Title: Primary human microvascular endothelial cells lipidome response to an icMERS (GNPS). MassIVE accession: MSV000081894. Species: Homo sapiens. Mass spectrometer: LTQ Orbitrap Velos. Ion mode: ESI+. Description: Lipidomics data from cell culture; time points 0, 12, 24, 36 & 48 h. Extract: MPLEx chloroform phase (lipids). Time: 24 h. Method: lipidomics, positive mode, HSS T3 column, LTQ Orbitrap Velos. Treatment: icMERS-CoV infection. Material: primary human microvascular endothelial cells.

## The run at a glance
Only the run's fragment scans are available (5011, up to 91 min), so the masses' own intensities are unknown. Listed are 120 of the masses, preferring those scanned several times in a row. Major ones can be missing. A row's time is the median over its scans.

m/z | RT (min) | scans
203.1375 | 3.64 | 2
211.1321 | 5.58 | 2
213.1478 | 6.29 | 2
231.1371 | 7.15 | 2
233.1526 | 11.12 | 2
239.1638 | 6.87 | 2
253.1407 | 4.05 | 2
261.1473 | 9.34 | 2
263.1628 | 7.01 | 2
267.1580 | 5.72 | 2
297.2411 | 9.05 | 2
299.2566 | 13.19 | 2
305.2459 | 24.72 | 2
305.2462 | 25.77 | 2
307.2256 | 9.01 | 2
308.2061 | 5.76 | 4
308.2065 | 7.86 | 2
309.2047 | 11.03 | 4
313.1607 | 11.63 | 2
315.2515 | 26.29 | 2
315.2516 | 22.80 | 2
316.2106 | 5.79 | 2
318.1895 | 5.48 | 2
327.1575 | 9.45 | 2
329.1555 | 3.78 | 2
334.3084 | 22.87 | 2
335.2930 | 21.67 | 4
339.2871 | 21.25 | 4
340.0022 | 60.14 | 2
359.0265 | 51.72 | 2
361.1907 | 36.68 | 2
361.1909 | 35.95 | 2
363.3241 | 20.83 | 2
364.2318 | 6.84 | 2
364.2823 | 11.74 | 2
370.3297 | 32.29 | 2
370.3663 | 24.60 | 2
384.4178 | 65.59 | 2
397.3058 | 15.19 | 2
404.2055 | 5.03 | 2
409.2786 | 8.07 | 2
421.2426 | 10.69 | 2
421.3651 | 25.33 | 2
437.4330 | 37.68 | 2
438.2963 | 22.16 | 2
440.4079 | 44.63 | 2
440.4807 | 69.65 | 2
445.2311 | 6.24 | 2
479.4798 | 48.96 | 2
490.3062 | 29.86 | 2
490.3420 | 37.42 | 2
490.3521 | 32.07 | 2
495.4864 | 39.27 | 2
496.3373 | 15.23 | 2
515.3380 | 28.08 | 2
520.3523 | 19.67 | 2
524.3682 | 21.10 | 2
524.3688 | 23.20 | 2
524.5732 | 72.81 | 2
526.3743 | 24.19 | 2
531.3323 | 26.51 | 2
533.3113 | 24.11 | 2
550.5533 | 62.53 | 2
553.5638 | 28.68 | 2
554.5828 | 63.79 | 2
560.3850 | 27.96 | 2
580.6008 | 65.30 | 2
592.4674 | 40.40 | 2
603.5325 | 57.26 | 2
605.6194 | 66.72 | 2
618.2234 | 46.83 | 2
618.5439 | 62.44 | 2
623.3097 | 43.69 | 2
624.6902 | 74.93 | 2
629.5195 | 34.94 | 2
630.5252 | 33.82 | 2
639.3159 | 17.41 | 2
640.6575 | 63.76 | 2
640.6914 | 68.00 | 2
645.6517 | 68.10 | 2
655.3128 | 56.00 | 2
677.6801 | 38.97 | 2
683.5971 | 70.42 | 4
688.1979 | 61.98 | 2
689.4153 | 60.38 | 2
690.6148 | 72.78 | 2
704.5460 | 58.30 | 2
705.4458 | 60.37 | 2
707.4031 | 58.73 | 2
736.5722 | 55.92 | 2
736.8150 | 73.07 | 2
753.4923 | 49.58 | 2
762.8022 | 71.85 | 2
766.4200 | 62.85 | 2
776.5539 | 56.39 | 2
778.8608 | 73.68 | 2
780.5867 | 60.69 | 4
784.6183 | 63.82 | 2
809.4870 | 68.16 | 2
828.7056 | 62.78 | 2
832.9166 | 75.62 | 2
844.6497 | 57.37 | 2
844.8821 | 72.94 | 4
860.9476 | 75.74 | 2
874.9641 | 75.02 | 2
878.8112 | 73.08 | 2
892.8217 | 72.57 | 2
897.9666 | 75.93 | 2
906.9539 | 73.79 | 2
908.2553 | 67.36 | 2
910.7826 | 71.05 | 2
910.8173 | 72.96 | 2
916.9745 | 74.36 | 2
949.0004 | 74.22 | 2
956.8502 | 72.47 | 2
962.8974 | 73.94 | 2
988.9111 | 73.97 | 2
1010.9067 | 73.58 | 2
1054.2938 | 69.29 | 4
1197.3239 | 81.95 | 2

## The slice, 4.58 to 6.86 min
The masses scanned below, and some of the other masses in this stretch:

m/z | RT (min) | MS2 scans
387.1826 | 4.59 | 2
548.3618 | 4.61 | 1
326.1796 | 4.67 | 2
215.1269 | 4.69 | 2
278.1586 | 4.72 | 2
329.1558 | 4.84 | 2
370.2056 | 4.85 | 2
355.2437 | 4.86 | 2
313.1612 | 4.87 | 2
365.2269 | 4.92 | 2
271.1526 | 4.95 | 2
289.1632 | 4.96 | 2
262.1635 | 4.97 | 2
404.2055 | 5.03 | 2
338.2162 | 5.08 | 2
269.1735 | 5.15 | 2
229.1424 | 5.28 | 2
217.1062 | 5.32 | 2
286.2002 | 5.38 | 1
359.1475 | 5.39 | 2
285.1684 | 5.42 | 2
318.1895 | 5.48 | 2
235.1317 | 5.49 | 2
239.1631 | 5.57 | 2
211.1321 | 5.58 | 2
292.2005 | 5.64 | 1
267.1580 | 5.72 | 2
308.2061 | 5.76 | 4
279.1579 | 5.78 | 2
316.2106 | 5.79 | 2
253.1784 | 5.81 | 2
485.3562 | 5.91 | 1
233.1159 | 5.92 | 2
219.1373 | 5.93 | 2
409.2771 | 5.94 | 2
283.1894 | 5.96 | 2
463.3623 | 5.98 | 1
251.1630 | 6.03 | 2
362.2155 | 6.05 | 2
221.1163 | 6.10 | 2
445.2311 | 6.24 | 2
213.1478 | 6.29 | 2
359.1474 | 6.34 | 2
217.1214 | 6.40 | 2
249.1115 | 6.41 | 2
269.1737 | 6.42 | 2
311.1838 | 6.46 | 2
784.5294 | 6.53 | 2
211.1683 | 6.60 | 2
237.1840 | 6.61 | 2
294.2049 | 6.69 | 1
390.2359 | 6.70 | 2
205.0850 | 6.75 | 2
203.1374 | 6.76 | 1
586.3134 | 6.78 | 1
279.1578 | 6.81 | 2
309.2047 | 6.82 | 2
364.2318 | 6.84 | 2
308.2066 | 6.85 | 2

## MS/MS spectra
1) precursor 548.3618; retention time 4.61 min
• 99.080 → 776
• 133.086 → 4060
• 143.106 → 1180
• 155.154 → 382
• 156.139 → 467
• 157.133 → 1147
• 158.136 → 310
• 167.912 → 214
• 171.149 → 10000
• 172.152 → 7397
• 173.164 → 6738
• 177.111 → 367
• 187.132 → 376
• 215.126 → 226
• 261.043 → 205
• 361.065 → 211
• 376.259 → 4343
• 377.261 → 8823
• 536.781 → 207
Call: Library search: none. Formula: undetermined. By mass alone: 173.164 C9H21N2O+, 171.149 C9H19N2O+, 157.133 C8H17N2O+, 143.106 C8H15O2+, 133.086 C6H13O3+, 99.080 C6H11O+. Often a marker: 133.086 (polyethylene glycol unit); isomers are possible.

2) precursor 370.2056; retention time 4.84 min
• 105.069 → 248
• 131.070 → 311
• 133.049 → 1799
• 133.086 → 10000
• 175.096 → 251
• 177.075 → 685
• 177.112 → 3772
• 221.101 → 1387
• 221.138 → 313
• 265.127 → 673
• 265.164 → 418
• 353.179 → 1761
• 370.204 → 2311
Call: Formula C15H28O9 ([M+NH4]+), rings plus double bonds: 2. No structure assigned.
Peaks: m/z 133.049 C5H9O4+ | m/z 133.086 C6H13O3+ | m/z 177.075 C7H13O5+ | m/z 177.112 C8H17O4+ | m/z 221.101 C9H17O6+ | m/z 265.127 C11H21O7+ | m/z 265.164 C12H25O6+ | m/z 353.179 C15H29O9+ (NH3 lost) | m/z 370.204 precursor

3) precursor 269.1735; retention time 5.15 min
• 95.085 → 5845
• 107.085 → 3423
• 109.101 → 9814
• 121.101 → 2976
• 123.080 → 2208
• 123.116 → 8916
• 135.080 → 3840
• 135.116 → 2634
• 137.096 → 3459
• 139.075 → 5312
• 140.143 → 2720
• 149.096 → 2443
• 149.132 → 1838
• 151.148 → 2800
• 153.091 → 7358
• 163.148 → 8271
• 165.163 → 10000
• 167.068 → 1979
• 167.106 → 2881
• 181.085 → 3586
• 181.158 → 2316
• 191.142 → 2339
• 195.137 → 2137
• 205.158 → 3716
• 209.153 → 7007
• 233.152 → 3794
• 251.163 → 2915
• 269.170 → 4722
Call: Ion formula C15H25O4+; adduct and structure open. Confidence 0.99.
Peaks: m/z 95.085 C7H11+ | m/z 107.085 C8H11+ | m/z 109.101 C8H13+ | m/z 121.101 C9H13+ | m/z 123.080 C8H11O+ | m/z 123.116 C9H15+ | m/z 135.080 C9H11O+ | m/z 135.116 C10H15+ | m/z 137.096 C9H13O+ | m/z 139.075 C8H11O2+ | m/z 149.096 C10H13O+ | m/z 149.132 C11H17+ | m/z 151.148 C11H19+ | m/z 153.091 C9H13O2+ | m/z 163.148 C12H19+ | m/z 165.163 C12H21+ | m/z 167.106 C10H15O2+ | m/z 181.085 C10H13O3+ (C5H12O lost) | m/z 181.158 C12H21O+ (C3H4O3 lost) | m/z 191.142 C13H19O+ (C2H6O3 lost) | m/z 195.137 C12H19O2+ (C3H6O2 lost) | m/z 205.158 C14H21O+ (CH2O2 + H2O lost) | m/z 209.153 C13H21O2+ (C2H4O2 lost) | m/z 233.152 C15H21O2+ (2 H2O lost) | m/z 251.163 C15H23O3+ (H2O lost)

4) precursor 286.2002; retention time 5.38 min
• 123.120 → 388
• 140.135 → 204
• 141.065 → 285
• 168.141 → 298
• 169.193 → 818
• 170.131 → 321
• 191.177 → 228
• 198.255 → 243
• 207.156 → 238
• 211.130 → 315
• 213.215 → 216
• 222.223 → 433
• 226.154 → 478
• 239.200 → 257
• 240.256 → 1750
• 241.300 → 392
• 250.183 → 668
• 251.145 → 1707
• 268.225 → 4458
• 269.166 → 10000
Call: Tentative composition C15H28NO4+. Some main peaks are unassigned, so the spectrum may be mixed.

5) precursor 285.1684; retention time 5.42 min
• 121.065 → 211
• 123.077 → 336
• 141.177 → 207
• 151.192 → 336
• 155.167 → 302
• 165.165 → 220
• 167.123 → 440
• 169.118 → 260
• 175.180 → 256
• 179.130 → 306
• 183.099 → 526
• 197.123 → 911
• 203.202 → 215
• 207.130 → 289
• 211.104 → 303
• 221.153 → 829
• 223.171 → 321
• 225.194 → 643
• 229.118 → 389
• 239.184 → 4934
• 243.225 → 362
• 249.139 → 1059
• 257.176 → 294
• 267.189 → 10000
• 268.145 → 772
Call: Tentative composition C15H25O5+. This scan alone may not settle the call. Some main peaks are unassigned, so the spectrum may be mixed.

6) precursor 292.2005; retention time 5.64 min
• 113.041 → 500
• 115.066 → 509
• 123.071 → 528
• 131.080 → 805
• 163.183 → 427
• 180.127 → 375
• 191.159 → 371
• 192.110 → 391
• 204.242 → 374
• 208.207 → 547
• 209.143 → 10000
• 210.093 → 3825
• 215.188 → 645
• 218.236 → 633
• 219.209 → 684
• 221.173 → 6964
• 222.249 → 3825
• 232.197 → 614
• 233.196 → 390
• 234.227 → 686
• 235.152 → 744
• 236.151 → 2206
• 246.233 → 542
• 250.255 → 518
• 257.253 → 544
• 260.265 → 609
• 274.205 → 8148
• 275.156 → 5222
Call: Ion formula C16H26N3O2+; adduct and structure open. This scan alone may not settle the call.

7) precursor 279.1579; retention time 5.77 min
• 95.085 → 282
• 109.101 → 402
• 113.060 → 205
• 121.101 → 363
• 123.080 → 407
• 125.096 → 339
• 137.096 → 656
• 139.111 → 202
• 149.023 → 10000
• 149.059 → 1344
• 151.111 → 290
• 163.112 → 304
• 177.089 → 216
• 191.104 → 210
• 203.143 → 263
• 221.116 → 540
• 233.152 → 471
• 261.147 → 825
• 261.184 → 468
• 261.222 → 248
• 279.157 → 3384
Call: Ion formula C16H23O4+; adduct and structure open. Confidence 1.00. Likely class: Benzene and substituted derivatives.
Peaks: m/z 109.101 C8H13+ | m/z 123.080 C8H11O+ | m/z 137.096 C9H13O+ | m/z 149.023 C8H5O3+ | m/z 149.059 C9H9O2+ | m/z 221.116 C13H17O3+ (C3H6O lost) | m/z 233.152 C15H21O2+ (CH2O2 lost) | m/z 261.147 C16H21O3+ (H2O lost) | m/z 279.157 precursor

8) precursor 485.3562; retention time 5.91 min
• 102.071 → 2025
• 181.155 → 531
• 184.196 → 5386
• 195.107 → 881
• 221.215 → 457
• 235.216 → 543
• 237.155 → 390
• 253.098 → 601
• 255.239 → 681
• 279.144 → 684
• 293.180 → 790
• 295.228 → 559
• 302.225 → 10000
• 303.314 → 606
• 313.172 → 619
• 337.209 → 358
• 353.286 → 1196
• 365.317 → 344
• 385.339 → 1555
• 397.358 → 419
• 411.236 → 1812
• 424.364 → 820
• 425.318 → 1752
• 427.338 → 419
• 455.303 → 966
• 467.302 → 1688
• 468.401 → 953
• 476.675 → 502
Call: Ion formula C26H49N2O6+; adduct and structure open. This scan alone may not settle the call. Some main peaks are unassigned, so the spectrum may be mixed.

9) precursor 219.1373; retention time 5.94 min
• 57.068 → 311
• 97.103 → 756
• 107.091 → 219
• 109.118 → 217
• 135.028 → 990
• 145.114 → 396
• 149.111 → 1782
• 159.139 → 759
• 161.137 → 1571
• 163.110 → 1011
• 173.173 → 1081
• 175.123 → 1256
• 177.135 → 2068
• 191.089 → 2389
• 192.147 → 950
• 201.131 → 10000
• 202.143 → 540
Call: Ion formula C14H19O2+; adduct and structure open. This scan alone may not settle the call. Some main peaks are unassigned, so the spectrum may be mixed.

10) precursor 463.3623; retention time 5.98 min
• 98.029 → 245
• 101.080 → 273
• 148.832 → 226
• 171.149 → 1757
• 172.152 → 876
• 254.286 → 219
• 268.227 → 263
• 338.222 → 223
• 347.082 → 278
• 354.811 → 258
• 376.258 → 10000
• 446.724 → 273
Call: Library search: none. Tentative formulas, best first: C26H47N4O3+ 0.28. By mass alone: 171.149 C9H19N2O+.

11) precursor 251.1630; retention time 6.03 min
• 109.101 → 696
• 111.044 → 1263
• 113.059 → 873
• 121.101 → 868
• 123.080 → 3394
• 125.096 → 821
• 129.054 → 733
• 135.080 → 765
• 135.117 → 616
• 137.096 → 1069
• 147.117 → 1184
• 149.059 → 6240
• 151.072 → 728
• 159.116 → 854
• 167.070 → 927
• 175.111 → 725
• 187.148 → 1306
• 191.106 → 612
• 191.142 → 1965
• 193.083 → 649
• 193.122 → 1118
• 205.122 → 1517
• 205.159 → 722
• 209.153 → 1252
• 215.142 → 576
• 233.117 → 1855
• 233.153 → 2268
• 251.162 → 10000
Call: Ion formula C15H23O3+; adduct and structure open. Confidence 1.00.
Peaks: m/z 109.101 C8H13+ | m/z 111.044 C6H7O2+ | m/z 113.059 C6H9O2+ | m/z 121.101 C9H13+ | m/z 123.080 C8H11O+ | m/z 125.096 C8H13O+ | m/z 129.054 C6H9O3+ | m/z 135.080 C9H11O+ | m/z 135.117 C10H15+ | m/z 137.096 C9H13O+ | m/z 147.117 C11H15+ | m/z 149.059 C9H9O2+ | m/z 159.116 C12H15+ (C3H8O3 lost) | m/z 167.070 C9H11O3+ (C6H12 lost) | m/z 175.111 C12H15O+ (C3H8O2 lost) | m/z 187.148 C14H19+ (CH2O2 + H2O lost) | m/z 191.106 C12H15O2+ (C3H8O lost) | m/z 191.142 C13H19O+ (C2H4O2 lost) | m/z 193.122 C12H17O2+ (C3H6O lost) | m/z 205.122 C13H17O2+ (C2H6O lost) | m/z 205.159 C14H21O+ (CH2O2 lost) | m/z 209.153 C13H21O2+ (C2H2O lost) | m/z 215.142 C15H19O+ (2 H2O lost) | m/z 233.153 C15H21O2+ (H2O lost) | m/z 251.162 precursor

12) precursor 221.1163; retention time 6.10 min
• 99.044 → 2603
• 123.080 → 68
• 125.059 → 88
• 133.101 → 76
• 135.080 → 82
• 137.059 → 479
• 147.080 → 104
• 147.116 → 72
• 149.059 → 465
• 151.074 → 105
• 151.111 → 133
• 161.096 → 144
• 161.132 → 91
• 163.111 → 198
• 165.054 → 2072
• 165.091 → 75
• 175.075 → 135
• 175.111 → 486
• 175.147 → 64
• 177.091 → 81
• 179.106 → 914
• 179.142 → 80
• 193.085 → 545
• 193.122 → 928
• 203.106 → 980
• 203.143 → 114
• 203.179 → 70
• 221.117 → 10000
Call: Ion formula C13H17O3+; adduct and structure open. Confidence 1.00.
Peaks: m/z 99.044 C5H7O2+ | m/z 137.059 C8H9O2+ (C5H8O lost) | m/z 147.080 C10H11O+ (C3H6O2 lost) | m/z 149.059 C9H9O2+ (C4H8O lost) | m/z 151.111 C10H15O+ (C3H2O2 lost) | m/z 161.096 C11H13O+ (C2H4O2 lost) | m/z 163.111 C11H15O+ (C2H2O2 lost) | m/z 165.054 C9H9O3+ (C4H8 lost) | m/z 175.075 C11H11O2+ (C2H6O lost) | m/z 175.111 C12H15O+ (CH2O2 lost) | m/z 179.106 C11H15O2+ (C2H2O lost) | m/z 193.085 C11H13O3+ (C2H4 lost) | m/z 193.122 C12H17O2+ (CO lost) | m/z 203.106 C13H15O2+ (H2O lost) | m/z 221.117 precursor

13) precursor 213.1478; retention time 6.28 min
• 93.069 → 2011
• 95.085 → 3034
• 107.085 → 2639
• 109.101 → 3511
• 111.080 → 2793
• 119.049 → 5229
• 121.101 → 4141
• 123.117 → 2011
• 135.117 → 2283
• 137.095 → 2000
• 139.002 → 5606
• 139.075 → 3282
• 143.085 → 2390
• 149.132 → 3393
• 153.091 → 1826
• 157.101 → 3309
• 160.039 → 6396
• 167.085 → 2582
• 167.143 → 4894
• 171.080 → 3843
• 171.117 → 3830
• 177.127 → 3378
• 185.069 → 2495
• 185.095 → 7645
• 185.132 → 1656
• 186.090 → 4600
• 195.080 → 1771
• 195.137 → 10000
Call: Ion formula C12H21O3+; adduct and structure open. Confidence 0.98.
Peaks: m/z 93.069 C7H9+ | m/z 95.085 C7H11+ | m/z 107.085 C8H11+ | m/z 109.101 C8H13+ | m/z 111.080 C7H11O+ | m/z 121.101 C9H13+ (C3H8O3 lost) | m/z 123.117 C9H15+ (C3H6O3 lost) | m/z 135.117 C10H15+ (C2H6O3 lost) | m/z 137.095 C9H13O+ (C3H8O2 lost) | m/z 139.075 C8H11O2+ (C4H10O lost) | m/z 143.085 C11H11+ | m/z 149.132 C11H17+ (CH2O2 + H2O lost) | m/z 153.091 C9H13O2+ (C3H8O lost) | m/z 167.143 C11H19O+ (CH2O2 lost) | m/z 177.127 C12H17O+ (2 H2O lost) | m/z 195.137 C12H19O2+ (H2O lost)

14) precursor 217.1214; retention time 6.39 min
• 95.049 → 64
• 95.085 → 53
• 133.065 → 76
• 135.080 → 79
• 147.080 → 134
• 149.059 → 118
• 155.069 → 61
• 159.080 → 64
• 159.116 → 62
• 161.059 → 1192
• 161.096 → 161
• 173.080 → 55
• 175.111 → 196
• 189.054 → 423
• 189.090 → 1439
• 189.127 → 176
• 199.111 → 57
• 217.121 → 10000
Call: Ion formula C14H17O2+; adduct and structure open. Confidence 0.99.
Peaks: m/z 95.049 C6H7O+ | m/z 133.065 C9H9O+ (C5H8O lost) | m/z 135.080 C9H11O+ (C5H6O lost) | m/z 147.080 C10H11O+ (C4H6O lost) | m/z 149.059 C9H9O2+ (C5H8 lost) | m/z 159.080 C11H11O+ (C3H6O lost) | m/z 159.116 C12H15+ (C2H2O2 lost) | m/z 161.059 C10H9O2+ (C4H8 lost) | m/z 161.096 C11H13O+ (C3H4O lost) | m/z 175.111 C12H15O+ (C2H2O lost) | m/z 189.090 C12H13O2+ (C2H4 lost) | m/z 189.127 C13H17O+ (CO lost) | m/z 217.121 precursor

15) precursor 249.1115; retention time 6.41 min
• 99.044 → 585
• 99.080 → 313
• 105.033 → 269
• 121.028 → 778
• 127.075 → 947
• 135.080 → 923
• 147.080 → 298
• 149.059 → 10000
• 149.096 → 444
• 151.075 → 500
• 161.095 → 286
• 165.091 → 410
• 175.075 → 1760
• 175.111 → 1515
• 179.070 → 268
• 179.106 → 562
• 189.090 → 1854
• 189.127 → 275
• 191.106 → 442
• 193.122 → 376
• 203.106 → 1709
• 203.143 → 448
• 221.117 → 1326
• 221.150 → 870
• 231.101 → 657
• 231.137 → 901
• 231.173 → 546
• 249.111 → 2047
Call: Ion formula C14H17O4+; adduct and structure open. Confidence 1.00.
Peaks: m/z 99.044 C5H7O2+ | m/z 121.028 C7H5O2+ | m/z 127.075 C7H11O2+ | m/z 135.080 C9H11O+ | m/z 149.059 C9H9O2+ | m/z 149.096 C10H13O+ | m/z 151.075 C9H11O2+ (C5H6O2 lost) | m/z 165.091 C10H13O2+ (C4H4O2 lost) | m/z 175.075 C11H11O2+ (C3H6O2 lost) | m/z 175.111 C12H15O+ (C2H2O3 lost) | m/z 179.106 C11H15O2+ (C3H2O2 lost) | m/z 189.090 C12H13O2+ (C2H4O2 lost) | m/z 191.106 C12H15O2+ (C2H2O2 lost) | m/z 203.106 C13H15O2+ (CH2O2 lost) | m/z 221.117 C13H17O3+ (CO lost) | m/z 231.101 C14H15O3+ (H2O lost) | m/z 249.111 precursor

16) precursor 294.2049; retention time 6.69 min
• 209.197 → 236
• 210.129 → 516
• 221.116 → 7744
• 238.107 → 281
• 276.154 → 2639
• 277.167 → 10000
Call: Tentative composition C17H28NO3+.

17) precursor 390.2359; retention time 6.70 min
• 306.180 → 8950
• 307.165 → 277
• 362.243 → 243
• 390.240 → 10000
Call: Likely formula C21H31N3O4 ([M+H]+, ion C21H32N3O4+). Confidence 0.76.
Peaks: m/z 306.180 C16H24N3O3+ (C5H8O lost) | m/z 390.240 precursor

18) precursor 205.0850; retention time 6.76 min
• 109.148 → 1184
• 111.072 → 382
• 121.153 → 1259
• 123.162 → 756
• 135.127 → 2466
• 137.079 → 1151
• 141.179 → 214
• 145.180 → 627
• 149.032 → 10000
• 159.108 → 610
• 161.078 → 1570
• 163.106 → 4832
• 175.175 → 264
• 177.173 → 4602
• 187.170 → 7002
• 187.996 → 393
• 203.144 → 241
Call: Tentative composition C12H13O3+. This scan alone may not settle the call. Some main peaks are unassigned, so the spectrum may be mixed.

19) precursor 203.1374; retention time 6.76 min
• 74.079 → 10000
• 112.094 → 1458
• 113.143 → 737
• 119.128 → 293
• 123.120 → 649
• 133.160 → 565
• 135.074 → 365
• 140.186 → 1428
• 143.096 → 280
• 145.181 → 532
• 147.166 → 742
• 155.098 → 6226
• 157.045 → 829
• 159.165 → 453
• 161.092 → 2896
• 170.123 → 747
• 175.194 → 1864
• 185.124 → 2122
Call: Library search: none. Formula: undetermined. Neutral losses: C3H6 to 161.092. By mass alone: 161.092 C6H13N2O3+.

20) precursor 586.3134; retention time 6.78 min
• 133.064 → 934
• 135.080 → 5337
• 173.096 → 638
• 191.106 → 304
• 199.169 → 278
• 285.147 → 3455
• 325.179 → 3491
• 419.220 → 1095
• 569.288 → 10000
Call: Tentatively CC(C)(c1ccc(O)cc1)c1ccc(OCC(O)COc2ccc(C(C)(C)c3ccc(OCC4CO4)cc3)cc2)cc1 or a related isomer (C36H40O6, [M+NH4]+). Confidence 0.50. Likely class: Benzene and substituted derivatives.
Peaks: m/z 133.064 C9H9O+ | m/z 135.080 C9H11O+ | m/z 173.096 C12H13O+ | m/z 285.147 C18H21O3+ | m/z 325.179 C21H25O3+ | m/z 419.220 C27H31O4+ | m/z 569.288 C36H41O6+ (NH3 lost)
Ranked candidates for C36H40O6 [M+NH4]+: CC(C)(c1ccc(O)cc1)c1ccc(OCC(O)COc2ccc(C(C)(C)c3ccc(OCC4CO4)cc3)cc2)cc1, p=0.39 | CC1(C)c2ccc(cc2)OCC(O)COc2ccc(cc2)C(C)(C)c2ccc(cc2)OCC(O)COc2ccc1cc2, p=0.32 | not listed, p=0.29

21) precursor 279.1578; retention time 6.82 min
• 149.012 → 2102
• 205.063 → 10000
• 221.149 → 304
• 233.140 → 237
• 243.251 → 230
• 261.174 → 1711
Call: Ion formula C16H23O4+; adduct and structure open. This scan alone may not settle the call. Some main peaks are unassigned, so the spectrum may be mixed.

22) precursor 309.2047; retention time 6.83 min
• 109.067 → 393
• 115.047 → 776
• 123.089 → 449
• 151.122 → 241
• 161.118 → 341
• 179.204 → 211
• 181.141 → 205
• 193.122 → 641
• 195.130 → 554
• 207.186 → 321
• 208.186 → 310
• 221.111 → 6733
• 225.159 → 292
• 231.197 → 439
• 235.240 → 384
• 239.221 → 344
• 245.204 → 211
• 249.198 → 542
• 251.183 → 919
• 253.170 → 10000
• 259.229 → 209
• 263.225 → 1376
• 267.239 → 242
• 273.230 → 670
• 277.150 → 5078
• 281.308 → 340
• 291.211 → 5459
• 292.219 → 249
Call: Ion formula C18H29O4+; adduct and structure open. This scan alone may not settle the call. Some main peaks are unassigned, so the spectrum may be mixed.

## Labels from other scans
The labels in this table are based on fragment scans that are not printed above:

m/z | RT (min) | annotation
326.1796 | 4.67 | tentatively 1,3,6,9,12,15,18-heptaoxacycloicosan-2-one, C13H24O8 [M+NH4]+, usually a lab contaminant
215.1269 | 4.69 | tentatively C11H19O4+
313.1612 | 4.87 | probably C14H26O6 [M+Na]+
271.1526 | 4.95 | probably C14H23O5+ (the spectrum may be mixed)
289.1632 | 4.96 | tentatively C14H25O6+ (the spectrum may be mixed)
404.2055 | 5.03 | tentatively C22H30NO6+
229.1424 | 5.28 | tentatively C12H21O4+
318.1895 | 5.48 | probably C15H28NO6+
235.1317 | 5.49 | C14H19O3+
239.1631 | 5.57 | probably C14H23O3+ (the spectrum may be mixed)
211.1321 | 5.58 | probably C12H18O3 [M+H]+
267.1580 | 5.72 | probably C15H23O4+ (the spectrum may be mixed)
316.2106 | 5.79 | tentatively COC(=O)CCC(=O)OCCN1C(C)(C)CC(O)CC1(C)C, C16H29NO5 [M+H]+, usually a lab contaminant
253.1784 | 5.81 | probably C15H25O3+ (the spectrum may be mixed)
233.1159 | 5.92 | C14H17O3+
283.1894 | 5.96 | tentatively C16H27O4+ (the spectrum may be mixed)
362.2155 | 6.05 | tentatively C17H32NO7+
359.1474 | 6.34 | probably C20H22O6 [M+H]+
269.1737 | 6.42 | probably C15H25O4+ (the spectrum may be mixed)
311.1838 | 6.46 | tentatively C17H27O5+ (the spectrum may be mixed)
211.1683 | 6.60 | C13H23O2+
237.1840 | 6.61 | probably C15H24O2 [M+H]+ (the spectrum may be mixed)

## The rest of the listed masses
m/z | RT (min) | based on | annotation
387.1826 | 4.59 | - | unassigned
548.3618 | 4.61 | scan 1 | unassigned
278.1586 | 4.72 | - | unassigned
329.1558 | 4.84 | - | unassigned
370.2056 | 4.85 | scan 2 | probably C15H28O9 [M+NH4]+
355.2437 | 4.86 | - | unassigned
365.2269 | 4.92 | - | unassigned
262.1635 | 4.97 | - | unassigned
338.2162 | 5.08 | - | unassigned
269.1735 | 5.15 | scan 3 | C15H25O4+
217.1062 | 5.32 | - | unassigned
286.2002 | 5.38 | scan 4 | tentatively C15H28NO4+ (the spectrum may be mixed)
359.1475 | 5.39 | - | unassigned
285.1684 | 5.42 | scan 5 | tentatively C15H25O5+ (the spectrum may be mixed)
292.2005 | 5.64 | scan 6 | probably C16H26N3O2+
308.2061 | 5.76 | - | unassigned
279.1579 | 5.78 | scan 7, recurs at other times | C16H23O4+ (perhaps background, or a peak's tail)
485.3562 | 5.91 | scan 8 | probably C26H49N2O6+ (the spectrum may be mixed)
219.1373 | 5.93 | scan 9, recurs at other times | probably C14H19O2+ (the spectrum may be mixed) (perhaps background, or a peak's tail)
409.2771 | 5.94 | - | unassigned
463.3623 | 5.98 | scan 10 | unassigned
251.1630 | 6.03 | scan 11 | C15H23O3+
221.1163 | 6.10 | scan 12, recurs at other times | C13H17O3+ (perhaps background, or a peak's tail)
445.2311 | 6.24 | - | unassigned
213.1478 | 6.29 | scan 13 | C12H21O3+
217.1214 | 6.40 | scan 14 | C14H17O2+
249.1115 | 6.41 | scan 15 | C14H17O4+
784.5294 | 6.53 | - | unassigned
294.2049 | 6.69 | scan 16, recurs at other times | tentatively C17H28NO3+ (perhaps background, or a peak's tail)
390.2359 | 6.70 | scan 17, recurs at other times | probably C21H31N3O4 [M+H]+ (perhaps background, or a peak's tail)
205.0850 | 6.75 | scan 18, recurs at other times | tentatively C12H13O3+ (the spectrum may be mixed) (perhaps background, or a peak's tail)
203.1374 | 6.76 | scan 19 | unassigned
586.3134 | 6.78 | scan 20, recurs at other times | tentatively CC(C)(c1ccc(O)cc1)c1ccc(OCC(O)COc2ccc(C(C)(C)c3ccc(OCC4CO4)cc3)cc2)cc1 or an isomer, C36H40O6 [M+NH4]+, usually a lab contaminant (perhaps background, or a peak's tail)
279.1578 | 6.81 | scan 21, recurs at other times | probably C16H23O4+ (the spectrum may be mixed) (perhaps background, or a peak's tail)
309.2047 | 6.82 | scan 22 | probably C18H29O4+ (the spectrum may be mixed)
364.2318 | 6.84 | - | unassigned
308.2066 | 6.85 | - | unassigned